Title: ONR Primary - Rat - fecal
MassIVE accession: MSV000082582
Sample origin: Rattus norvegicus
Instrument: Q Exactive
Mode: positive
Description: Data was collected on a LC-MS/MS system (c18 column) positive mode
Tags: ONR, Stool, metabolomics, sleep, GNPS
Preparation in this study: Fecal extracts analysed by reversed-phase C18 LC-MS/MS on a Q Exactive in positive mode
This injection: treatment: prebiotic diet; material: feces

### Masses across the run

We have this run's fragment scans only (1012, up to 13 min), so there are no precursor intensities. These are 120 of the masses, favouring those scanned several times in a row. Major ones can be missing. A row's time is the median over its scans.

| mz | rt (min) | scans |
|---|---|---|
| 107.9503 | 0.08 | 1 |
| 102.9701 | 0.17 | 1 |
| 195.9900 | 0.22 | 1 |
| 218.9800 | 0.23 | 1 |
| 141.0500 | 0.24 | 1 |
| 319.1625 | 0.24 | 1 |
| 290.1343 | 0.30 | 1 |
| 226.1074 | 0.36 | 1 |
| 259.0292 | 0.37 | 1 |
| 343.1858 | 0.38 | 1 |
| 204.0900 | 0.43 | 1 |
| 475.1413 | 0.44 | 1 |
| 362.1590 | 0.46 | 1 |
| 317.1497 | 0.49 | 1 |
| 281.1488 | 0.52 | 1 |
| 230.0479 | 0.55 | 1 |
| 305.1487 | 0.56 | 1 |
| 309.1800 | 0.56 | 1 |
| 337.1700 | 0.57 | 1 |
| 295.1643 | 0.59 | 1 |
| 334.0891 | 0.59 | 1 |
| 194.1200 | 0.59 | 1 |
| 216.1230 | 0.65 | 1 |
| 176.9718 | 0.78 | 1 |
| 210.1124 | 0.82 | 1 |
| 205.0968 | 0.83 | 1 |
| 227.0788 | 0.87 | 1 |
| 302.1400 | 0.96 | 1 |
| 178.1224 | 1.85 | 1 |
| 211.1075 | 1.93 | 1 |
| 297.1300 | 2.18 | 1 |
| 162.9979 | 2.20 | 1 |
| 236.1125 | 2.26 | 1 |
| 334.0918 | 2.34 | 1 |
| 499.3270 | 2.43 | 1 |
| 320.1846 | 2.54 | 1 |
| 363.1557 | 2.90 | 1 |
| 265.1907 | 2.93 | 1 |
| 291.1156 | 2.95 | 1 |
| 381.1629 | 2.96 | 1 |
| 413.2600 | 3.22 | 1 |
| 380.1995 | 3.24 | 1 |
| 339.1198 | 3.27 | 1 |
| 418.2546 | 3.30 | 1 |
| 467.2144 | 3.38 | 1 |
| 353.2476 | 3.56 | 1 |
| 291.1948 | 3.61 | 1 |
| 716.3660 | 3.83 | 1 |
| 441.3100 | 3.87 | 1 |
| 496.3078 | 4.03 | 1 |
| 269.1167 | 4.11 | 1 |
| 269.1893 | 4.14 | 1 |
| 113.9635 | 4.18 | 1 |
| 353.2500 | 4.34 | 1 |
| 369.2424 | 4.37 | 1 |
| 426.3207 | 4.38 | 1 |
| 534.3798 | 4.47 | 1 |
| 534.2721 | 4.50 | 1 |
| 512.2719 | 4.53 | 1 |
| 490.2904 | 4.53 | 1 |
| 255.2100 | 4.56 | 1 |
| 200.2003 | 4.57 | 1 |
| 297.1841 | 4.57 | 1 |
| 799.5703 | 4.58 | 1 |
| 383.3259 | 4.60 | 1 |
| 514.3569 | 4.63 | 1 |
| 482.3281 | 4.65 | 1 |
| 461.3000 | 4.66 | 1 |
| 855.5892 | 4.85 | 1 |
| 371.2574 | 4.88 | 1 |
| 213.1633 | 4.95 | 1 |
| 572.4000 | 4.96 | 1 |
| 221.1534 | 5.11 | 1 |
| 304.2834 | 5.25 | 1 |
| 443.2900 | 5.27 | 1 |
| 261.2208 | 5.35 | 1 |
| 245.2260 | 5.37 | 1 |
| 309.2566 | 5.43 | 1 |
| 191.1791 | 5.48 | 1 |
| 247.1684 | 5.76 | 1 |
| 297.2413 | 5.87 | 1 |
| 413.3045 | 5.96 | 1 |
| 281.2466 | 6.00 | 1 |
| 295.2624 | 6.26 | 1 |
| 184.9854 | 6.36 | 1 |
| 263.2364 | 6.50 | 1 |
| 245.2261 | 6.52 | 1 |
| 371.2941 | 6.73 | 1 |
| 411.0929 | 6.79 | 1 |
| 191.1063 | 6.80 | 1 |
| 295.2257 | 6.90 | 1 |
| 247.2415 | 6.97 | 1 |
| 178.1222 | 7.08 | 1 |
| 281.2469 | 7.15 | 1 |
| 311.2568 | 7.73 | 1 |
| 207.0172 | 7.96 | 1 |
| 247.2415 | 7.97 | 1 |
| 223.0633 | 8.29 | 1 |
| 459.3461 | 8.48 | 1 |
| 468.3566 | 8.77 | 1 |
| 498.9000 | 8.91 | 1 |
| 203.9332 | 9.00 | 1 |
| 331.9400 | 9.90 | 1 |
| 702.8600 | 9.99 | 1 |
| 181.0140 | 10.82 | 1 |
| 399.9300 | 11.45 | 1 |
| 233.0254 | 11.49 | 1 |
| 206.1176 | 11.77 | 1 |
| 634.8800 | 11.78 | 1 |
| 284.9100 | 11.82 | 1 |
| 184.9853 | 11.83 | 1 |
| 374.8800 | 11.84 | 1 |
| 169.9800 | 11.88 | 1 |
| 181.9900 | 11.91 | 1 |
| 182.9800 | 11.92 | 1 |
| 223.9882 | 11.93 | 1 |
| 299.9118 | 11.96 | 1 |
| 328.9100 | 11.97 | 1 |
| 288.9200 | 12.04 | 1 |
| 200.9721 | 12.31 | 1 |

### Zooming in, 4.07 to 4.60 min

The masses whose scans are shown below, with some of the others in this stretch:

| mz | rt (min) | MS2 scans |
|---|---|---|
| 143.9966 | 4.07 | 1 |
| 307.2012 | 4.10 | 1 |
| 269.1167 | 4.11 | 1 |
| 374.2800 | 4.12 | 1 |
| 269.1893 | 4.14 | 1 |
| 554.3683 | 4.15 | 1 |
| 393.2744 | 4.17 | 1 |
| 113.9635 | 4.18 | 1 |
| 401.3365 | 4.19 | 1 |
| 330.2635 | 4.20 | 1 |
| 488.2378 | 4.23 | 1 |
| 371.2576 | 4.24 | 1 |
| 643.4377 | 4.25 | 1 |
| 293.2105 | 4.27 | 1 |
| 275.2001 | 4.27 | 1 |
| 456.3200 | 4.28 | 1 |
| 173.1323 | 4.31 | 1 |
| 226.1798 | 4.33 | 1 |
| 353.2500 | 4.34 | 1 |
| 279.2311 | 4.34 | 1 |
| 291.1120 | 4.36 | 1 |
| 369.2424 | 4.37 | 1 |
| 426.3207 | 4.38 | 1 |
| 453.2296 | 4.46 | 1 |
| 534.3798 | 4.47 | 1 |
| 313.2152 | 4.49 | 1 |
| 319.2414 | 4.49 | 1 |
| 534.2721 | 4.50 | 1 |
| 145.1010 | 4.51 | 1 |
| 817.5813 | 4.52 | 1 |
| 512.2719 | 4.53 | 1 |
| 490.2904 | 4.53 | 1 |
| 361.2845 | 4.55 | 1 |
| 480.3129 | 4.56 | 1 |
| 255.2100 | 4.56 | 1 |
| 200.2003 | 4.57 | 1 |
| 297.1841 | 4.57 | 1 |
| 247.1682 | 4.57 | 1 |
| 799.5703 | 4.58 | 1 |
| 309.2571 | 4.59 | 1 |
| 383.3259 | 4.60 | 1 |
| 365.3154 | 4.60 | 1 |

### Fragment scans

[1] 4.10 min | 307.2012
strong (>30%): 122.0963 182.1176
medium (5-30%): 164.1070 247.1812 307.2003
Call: Ion formula probably C17H27N2O3+. Estimated probability 0.51.
Fragment ions:
  307.2003 C17H27N2O3+ precursor
  247.1812 C15H23N2O+ loss of C2H4O2
  182.1176 C10H16NO2+
  164.1070 C10H14NO+
  122.0963 C8H12N+

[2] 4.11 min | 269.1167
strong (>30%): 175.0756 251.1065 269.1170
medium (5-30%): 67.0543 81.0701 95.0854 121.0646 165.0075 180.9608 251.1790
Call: Composition C17H17O3+; not identified further. Estimated probability 1.00.
Fragment ions:
  269.1170 C17H17O3+ precursor
  251.1065 C17H15O2+ loss of H2O
  175.0756 C11H11O2+ loss of C6H6O
  121.0646 C8H9O+
  95.0854 C7H11+
  81.0701 C6H9+
  67.0543 C5H7+

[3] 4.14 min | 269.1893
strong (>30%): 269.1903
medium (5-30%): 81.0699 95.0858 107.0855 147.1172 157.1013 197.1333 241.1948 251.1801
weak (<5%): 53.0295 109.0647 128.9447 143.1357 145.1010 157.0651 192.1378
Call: Composition C19H25O+; not identified further. Estimated probability 0.99.
Fragment ions:
  269.1903 C19H25O+ precursor
  251.1801 C19H23+ loss of H2O
  241.1948 C18H25+ loss of CO
  197.1333 C15H17+ loss of C4H8O
  157.1013 C12H13+
  157.0651 C11H9O+
  147.1172 C11H15+
  145.1010 C11H13+
  109.0647 C7H9O+
  107.0855 C8H11+
  95.0858 C7H11+
  81.0699 C6H9+

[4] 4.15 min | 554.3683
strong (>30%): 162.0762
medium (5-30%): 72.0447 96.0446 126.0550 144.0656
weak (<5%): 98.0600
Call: Ion C30H52NO8+, likely [M+H]+ of C30H51NO8; structure open. Estimated probability 0.91. Class: Steroids and steroid derivatives.
Fragment ions:
  162.0762 C6H12NO4+
  144.0656 C6H10NO3+
  126.0550 C6H8NO2+
  98.0600 C5H8NO+
  96.0446 C5H6NO+
  72.0447 C3H6NO+

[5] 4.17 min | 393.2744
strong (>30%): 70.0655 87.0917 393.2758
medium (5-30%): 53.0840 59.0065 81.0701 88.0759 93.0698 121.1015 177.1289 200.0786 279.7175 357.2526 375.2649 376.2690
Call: Ion C22H37N2O4+, likely [M+H]+ of C22H36N2O4; structure open. Estimated probability 0.81.
Fragment ions:
  393.2758 C22H37N2O4+ precursor
  375.2649 C22H35N2O3+ loss of H2O
  357.2526 C22H33N2O2+ loss of 2 H2O
  121.1015 C9H13+
  93.0698 C7H9+
  88.0759 C4H10NO+
  87.0917 C4H11N2+
  81.0701 C6H9+
  70.0655 C4H8N+

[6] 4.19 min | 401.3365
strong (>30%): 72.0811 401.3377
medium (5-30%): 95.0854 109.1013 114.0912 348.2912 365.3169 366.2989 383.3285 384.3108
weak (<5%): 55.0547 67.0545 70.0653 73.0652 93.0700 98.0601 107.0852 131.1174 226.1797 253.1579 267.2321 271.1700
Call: Ion C22H45N2O4+, likely [M+H]+ of C22H44N2O4; structure open. Estimated probability 0.95.
Fragment ions:
  401.3377 C22H45N2O4+ precursor
  384.3108 C22H42NO4+ loss of NH3
  383.3285 C22H43N2O3+ loss of H2O
  366.2989 C22H40NO3+ loss of H2O + NH3
  365.3169 C22H41N2O2+ loss of 2 H2O
  348.2912 C22H38NO2+ loss of 2 H2O + NH3
  267.2321 C17H31O2+
  226.1797 C13H24NO2+
  131.1174 C6H15N2O+
  114.0912 C6H12NO+
  109.1013 C8H13+
  107.0852 C8H11+
  98.0601 C5H8NO+
  95.0854 C7H11+
  93.0700 C7H9+
  73.0652 C4H9O+
  72.0811 C4H10N+
  70.0653 C4H8N+
  67.0545 C5H7+
  55.0547 C4H7+

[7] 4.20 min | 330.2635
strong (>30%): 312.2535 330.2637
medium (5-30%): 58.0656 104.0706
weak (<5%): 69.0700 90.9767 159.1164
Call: Composition C18H36NO4+; not identified further. Estimated probability 1.00. Class: Carboxylic acids and derivatives.
Fragment ions:
  330.2637 C18H36NO4+ precursor
  312.2535 C18H34NO3+ loss of H2O
  159.1164 C12H15+
  104.0706 C4H10NO2+
  69.0700 C5H9+
  58.0656 C3H8N+
Structure candidates for C18H35NO4 [M+H]+, most likely first:
  0.12 C[N+](C)(CCCCCCCCCCCCCC(=O)O)CC(=O)[O-] (in silico)
  0.88 none of these

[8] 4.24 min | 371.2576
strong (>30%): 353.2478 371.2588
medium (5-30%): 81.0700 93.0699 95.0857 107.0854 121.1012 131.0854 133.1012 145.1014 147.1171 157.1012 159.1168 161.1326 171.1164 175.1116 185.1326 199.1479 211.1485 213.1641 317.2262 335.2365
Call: Composition C24H35O3+; not identified further. Estimated probability 1.00.
Fragment ions:
  371.2588 C24H35O3+ precursor
  353.2478 C24H33O2+ loss of H2O
  335.2365 C24H31O+ loss of 2 H2O
  317.2262 C24H29+ loss of 3 H2O
  213.1641 C16H21+
  211.1485 C16H19+
  199.1479 C15H19+
  185.1326 C14H17+
  175.1116 C12H15O+
  171.1164 C13H15+
  161.1326 C12H17+
  159.1168 C12H15+
  157.1012 C12H13+
  147.1171 C11H15+
  145.1014 C11H13+
  133.1012 C10H13+
  131.0854 C10H11+
  121.1012 C9H13+
  107.0854 C8H11+
  95.0857 C7H11+
  93.0699 C7H9+
  81.0700 C6H9+

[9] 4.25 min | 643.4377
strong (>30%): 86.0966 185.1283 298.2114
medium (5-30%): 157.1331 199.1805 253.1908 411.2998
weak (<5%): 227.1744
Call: Ion C31H59N6O8+, likely [M+H]+ of C31H58N6O8; structure open. Estimated probability 0.94. Class: Carboxylic acids and derivatives.
Fragment ions:
  253.1908 C14H25N2O2+
  199.1805 C11H23N2O+
  185.1283 C9H17N2O2+
  157.1331 C8H17N2O+
  86.0966 C5H12N+

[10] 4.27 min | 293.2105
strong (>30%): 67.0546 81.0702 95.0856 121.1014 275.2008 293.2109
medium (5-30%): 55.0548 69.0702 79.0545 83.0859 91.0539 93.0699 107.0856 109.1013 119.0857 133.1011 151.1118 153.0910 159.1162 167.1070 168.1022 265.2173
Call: Composition C18H29O3+; not identified further. Estimated probability 1.00.
Fragment ions:
  293.2109 C18H29O3+ precursor
  275.2008 C18H27O2+ loss of H2O
  265.2173 C17H29O2+ loss of CO
  167.1070 C10H15O2+
  159.1162 C12H15+
  153.0910 C9H13O2+
  151.1118 C10H15O+
  133.1011 C10H13+
  121.1014 C9H13+
  119.0857 C9H11+
  109.1013 C8H13+
  107.0856 C8H11+
  95.0856 C7H11+
  93.0699 C7H9+
  91.0539 C7H7+
  83.0859 C6H11+
  81.0702 C6H9+
  79.0545 C6H7+
  69.0702 C5H9+
  67.0546 C5H7+
  55.0548 C4H7+

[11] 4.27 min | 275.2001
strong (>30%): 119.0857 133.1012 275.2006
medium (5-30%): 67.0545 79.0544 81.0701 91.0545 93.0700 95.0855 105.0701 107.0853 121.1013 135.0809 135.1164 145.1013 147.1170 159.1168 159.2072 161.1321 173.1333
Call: Composition C18H27O2+; not identified further. Estimated probability 1.00.
Fragment ions:
  275.2006 C18H27O2+ precursor
  173.1333 C13H17+
  161.1321 C12H17+
  159.1168 C12H15+
  147.1170 C11H15+
  145.1013 C11H13+
  135.1164 C10H15+
  135.0809 C9H11O+
  133.1012 C10H13+
  121.1013 C9H13+
  119.0857 C9H11+
  107.0853 C8H11+
  105.0701 C8H9+
  95.0855 C7H11+
  93.0700 C7H9+
  91.0545 C7H7+
  81.0701 C6H9+
  79.0544 C6H7+
  67.0545 C5H7+

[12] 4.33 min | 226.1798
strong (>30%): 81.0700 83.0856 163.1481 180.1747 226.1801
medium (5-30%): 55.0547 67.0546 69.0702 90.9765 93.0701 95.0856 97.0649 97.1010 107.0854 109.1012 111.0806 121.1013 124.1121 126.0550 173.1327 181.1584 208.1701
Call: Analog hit: FA 13:1;O2 | [M+H-H2O]+ | delta -0.9840 | +HN -O. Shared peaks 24, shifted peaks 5. That gives C13H24NO2+. Most simply O replaced by NH (such as acid to amide), position undetermined. The link is tentative.
Fragment ions:
  226.1801 C13H24NO2+ precursor
  181.1584 C12H21O+ loss of CH3NO
  180.1747 C12H22N+ loss of CH2O2
  163.1481 C12H19+ loss of CH5NO2
  124.1121 C8H14N+
  121.1013 C9H13+
  111.0806 C7H11O+
  109.1012 C8H13+
  107.0854 C8H11+
  97.1010 C7H13+
  97.0649 C6H9O+
  95.0856 C7H11+
  93.0701 C7H9+
  83.0856 C6H11+
  81.0700 C6H9+
  69.0702 C5H9+
  67.0546 C5H7+
  55.0547 C4H7+

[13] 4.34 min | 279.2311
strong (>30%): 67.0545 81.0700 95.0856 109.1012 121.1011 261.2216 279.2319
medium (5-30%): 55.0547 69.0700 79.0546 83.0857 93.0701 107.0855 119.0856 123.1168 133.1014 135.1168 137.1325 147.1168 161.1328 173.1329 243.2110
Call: Composition C18H31O2+; not identified further. Estimated probability 1.00. Class: Fatty Acyls.
Fragment ions:
  279.2319 C18H31O2+ precursor
  261.2216 C18H29O+ loss of H2O
  243.2110 C18H27+ loss of 2 H2O
  161.1328 C12H17+
  147.1168 C11H15+
  137.1325 C10H17+
  135.1168 C10H15+
  133.1014 C10H13+
  123.1168 C9H15+
  121.1011 C9H13+
  119.0856 C9H11+
  109.1012 C8H13+
  107.0855 C8H11+
  95.0856 C7H11+
  93.0701 C7H9+
  83.0857 C6H11+
  81.0700 C6H9+
  79.0546 C6H7+
  69.0700 C5H9+
  67.0545 C5H7+
  55.0547 C4H7+

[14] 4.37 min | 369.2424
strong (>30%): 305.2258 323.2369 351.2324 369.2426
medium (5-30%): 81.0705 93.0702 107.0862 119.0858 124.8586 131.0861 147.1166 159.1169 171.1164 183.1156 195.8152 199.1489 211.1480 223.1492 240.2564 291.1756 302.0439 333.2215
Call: Ion C24H33O3+, likely [M+H-2H2O]+ of C24H36O5; structure open. Estimated probability 0.77.
Fragment ions:
  369.2426 C24H33O3+ precursor
  351.2324 C24H31O2+ loss of H2O
  333.2215 C24H29O+ loss of 2 H2O
  323.2369 C23H31O+ loss of CH2O2
  305.2258 C23H29+ loss of CH2O2 + H2O
  291.1756 C21H23O+
  211.1480 C16H19+
  199.1489 C15H19+
  171.1164 C13H15+
  159.1169 C12H15+
  147.1166 C11H15+
  131.0861 C10H11+
  119.0858 C9H11+
  107.0862 C8H11+
  93.0702 C7H9+
  81.0705 C6H9+

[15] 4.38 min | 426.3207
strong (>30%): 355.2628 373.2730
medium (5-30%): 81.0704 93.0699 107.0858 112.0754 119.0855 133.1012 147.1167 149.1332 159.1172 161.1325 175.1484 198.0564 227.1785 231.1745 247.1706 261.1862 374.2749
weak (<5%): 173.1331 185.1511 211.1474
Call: Composition C24H44NO5+; not identified further. Estimated probability 1.00.
Fragment ions:
  373.2730 C24H37O3+ loss of 2 H2O + NH3
  355.2628 C24H35O2+
  231.1745 C16H23O+
  227.1785 C17H23+
  211.1474 C16H19+
  175.1484 C13H19+
  173.1331 C13H17+
  161.1325 C12H17+
  159.1172 C12H15+
  149.1332 C11H17+
  147.1167 C11H15+
  133.1012 C10H13+
  119.0855 C9H11+
  107.0858 C8H11+
  93.0699 C7H9+
  81.0704 C6H9+

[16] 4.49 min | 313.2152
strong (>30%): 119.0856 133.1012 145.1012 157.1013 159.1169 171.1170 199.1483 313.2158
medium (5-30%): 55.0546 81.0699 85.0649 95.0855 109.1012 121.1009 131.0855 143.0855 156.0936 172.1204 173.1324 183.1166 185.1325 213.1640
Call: Ion formula probably C21H29O2+. Estimated probability 0.81.
Fragment ions:
  313.2158 C21H29O2+ precursor
  213.1640 C16H21+
  199.1483 C15H19+
  185.1325 C14H17+
  183.1166 C14H15+
  173.1324 C13H17+
  171.1170 C13H15+
  159.1169 C12H15+
  157.1013 C12H13+
  145.1012 C11H13+
  143.0855 C11H11+
  133.1012 C10H13+
  131.0855 C10H11+
  121.1009 C9H13+
  119.0856 C9H11+
  109.1012 C8H13+
  95.0855 C7H11+
  85.0649 C5H9O+
  81.0699 C6H9+
  55.0546 C4H7+

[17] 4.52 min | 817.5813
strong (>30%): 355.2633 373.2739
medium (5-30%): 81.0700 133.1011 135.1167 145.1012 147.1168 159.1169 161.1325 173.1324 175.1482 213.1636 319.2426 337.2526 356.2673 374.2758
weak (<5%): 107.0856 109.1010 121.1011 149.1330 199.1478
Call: Composition C48H81O10+; not identified further. Estimated probability 1.00.
Fragment ions:
  373.2739 C24H37O3+
  355.2633 C24H35O2+
  337.2526 C24H33O+
  319.2426 C24H31+
  213.1636 C16H21+
  199.1478 C15H19+
  175.1482 C13H19+
  173.1324 C13H17+
  161.1325 C12H17+
  159.1169 C12H15+
  149.1330 C11H17+
  147.1168 C11H15+
  145.1012 C11H13+
  135.1167 C10H15+
  133.1011 C10H13+
  121.1011 C9H13+
  109.1010 C8H13+
  107.0856 C8H11+
  81.0700 C6H9+

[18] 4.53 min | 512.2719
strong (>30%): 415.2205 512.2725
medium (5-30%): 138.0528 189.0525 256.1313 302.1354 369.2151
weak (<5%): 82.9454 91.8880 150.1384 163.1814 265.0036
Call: Ion C26H39N3NaO6+, likely [M+Na]+ of C26H39N3O6; structure open. Estimated probability 0.94.
Fragment ions:
  512.2725 C26H39N3NaO6+ precursor
  415.2205 C21H32N2NaO5+ loss of C5H7NO
  369.2151 C20H30N2NaO3+
  256.1313 C14H19NNaO2+
  189.0525 C9H10NaO3+
  138.0528 C5H9NNaO2+

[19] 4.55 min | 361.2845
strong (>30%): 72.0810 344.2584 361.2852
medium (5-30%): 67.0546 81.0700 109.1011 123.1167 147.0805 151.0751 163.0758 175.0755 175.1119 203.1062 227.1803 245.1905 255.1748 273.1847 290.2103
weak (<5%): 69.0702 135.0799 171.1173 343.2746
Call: Composition C22H37N2O2+; not identified further. Estimated probability 0.99.
Fragment ions:
  361.2852 C22H37N2O2+ precursor
  344.2584 C22H34NO2+ loss of NH3
  343.2746 C22H35N2O+ loss of H2O
  290.2103 C18H28NO2+ loss of C4H9N
  273.1847 C18H25O2+ loss of C4H12N2
  245.1905 C17H25O+
  227.1803 C17H23+
  203.1062 C13H15O2+
  175.1119 C12H15O+
  175.0755 C11H11O2+
  171.1173 C13H15+
  163.0758 C10H11O2+
  151.0751 C9H11O2+
  147.0805 C10H11O+
  135.0799 C9H11O+
  123.1167 C9H15+
  109.1011 C8H13+
  81.0700 C6H9+
  72.0810 C4H10N+
  69.0702 C5H9+
  67.0546 C5H7+

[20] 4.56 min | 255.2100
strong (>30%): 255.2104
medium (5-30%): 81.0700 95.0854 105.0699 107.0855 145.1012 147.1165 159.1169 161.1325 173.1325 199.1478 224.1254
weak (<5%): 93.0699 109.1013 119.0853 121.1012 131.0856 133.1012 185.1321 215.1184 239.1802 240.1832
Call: Composition C19H27+; not identified further. Estimated probability 1.00. Class: Steroids and steroid derivatives.
Fragment ions:
  255.2104 C19H27+ precursor
  239.1802 C18H23+ loss of CH4
  199.1478 C15H19+ loss of C4H8
  185.1321 C14H17+ loss of C5H10
  173.1325 C13H17+ loss of C6H10
  161.1325 C12H17+ loss of C7H10
  159.1169 C12H15+ loss of C7H12
  147.1165 C11H15+
  145.1012 C11H13+
  133.1012 C10H13+
  131.0856 C10H11+
  121.1012 C9H13+
  119.0853 C9H11+
  109.1013 C8H13+
  107.0855 C8H11+
  105.0699 C8H9+
  95.0854 C7H11+
  93.0699 C7H9+
  81.0700 C6H9+

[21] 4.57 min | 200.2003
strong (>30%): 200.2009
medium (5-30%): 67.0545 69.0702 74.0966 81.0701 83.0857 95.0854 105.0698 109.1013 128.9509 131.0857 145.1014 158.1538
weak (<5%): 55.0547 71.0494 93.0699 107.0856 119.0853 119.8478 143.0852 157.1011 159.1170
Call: Composition C12H26NO+; not identified further. Estimated probability 0.98.
Fragment ions:
  200.2009 C12H26NO+ precursor
  158.1538 C9H20NO+ loss of C3H6
  109.1013 C8H13+
  107.0856 C8H11+
  95.0854 C7H11+
  93.0699 C7H9+
  83.0857 C6H11+
  81.0701 C6H9+
  74.0966 C4H12N+
  71.0494 C4H7O+
  69.0702 C5H9+
  67.0545 C5H7+
  55.0547 C4H7+
Structure candidates for C12H22O [M+NH4]+, most likely first:
  0.11 dodec-6-en-2-one, CCCCCC=CCCCC(C)=O
  0.89 none of these

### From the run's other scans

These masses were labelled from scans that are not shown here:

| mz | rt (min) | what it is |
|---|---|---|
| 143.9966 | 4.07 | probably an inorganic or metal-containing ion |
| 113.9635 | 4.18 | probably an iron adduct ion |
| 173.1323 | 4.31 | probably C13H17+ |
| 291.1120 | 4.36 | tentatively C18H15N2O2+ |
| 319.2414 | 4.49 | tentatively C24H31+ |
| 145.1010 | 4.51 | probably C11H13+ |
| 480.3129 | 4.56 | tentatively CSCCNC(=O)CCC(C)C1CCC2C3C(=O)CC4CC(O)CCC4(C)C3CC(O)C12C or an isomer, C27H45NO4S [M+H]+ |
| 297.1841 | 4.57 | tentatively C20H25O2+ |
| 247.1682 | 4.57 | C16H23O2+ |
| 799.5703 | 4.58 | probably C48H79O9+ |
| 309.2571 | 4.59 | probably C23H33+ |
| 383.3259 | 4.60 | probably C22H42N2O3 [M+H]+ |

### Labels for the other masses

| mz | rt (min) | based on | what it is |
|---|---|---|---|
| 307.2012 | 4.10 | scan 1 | tentatively C17H27N2O3+ |
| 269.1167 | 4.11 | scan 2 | C17H17O3+ |
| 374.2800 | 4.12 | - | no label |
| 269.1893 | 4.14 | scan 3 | C19H25O+ |
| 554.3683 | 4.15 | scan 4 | probably C30H51NO8 [M+H]+ |
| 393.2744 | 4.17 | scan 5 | probably C22H36N2O4 [M+H]+ |
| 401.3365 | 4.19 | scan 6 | probably C22H44N2O4 [M+H]+ |
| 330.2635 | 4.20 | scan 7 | C18H36NO4+ |
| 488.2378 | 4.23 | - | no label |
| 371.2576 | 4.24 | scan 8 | C24H35O3+ |
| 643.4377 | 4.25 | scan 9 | probably C31H58N6O8 [M+H]+ |
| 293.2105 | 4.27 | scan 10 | C18H29O3+ |
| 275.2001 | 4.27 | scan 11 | C18H27O2+ |
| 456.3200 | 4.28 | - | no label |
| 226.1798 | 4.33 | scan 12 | C13H24NO2+ |
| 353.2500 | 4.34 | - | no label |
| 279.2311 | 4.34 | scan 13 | C18H31O2+ |
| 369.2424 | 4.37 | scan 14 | probably C24H36O5 [M+H-2H2O]+ |
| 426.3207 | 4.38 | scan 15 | C24H44NO5+ |
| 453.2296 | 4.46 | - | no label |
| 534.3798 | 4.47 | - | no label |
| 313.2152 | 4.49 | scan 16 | tentatively C21H29O2+ |
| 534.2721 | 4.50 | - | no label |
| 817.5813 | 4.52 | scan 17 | C48H81O10+ |
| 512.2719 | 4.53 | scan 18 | probably C26H39N3O6 [M+Na]+ |
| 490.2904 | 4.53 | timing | probably [M+H]+ of the molecule that gives 512.2719 (C26H39N3O6) |
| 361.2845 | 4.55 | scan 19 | C22H37N2O2+ |
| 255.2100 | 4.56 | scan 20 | C19H27+ |
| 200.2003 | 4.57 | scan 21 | C12H26NO+ |
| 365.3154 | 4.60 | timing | probably [M+H-H2O]+ of the molecule that gives 383.3259 (C22H42N2O3) |

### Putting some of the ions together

- At 4.53 min, 2 masses probably come from one molecule, C26H39N3O6: 512.2719 [M+Na]+ and 490.2904 [M+H]+.
- At 4.60 min, 2 masses probably come from one molecule, C22H42N2O3: 383.3259 [M+H]+ and 365.3154 [M+H-H2O]+.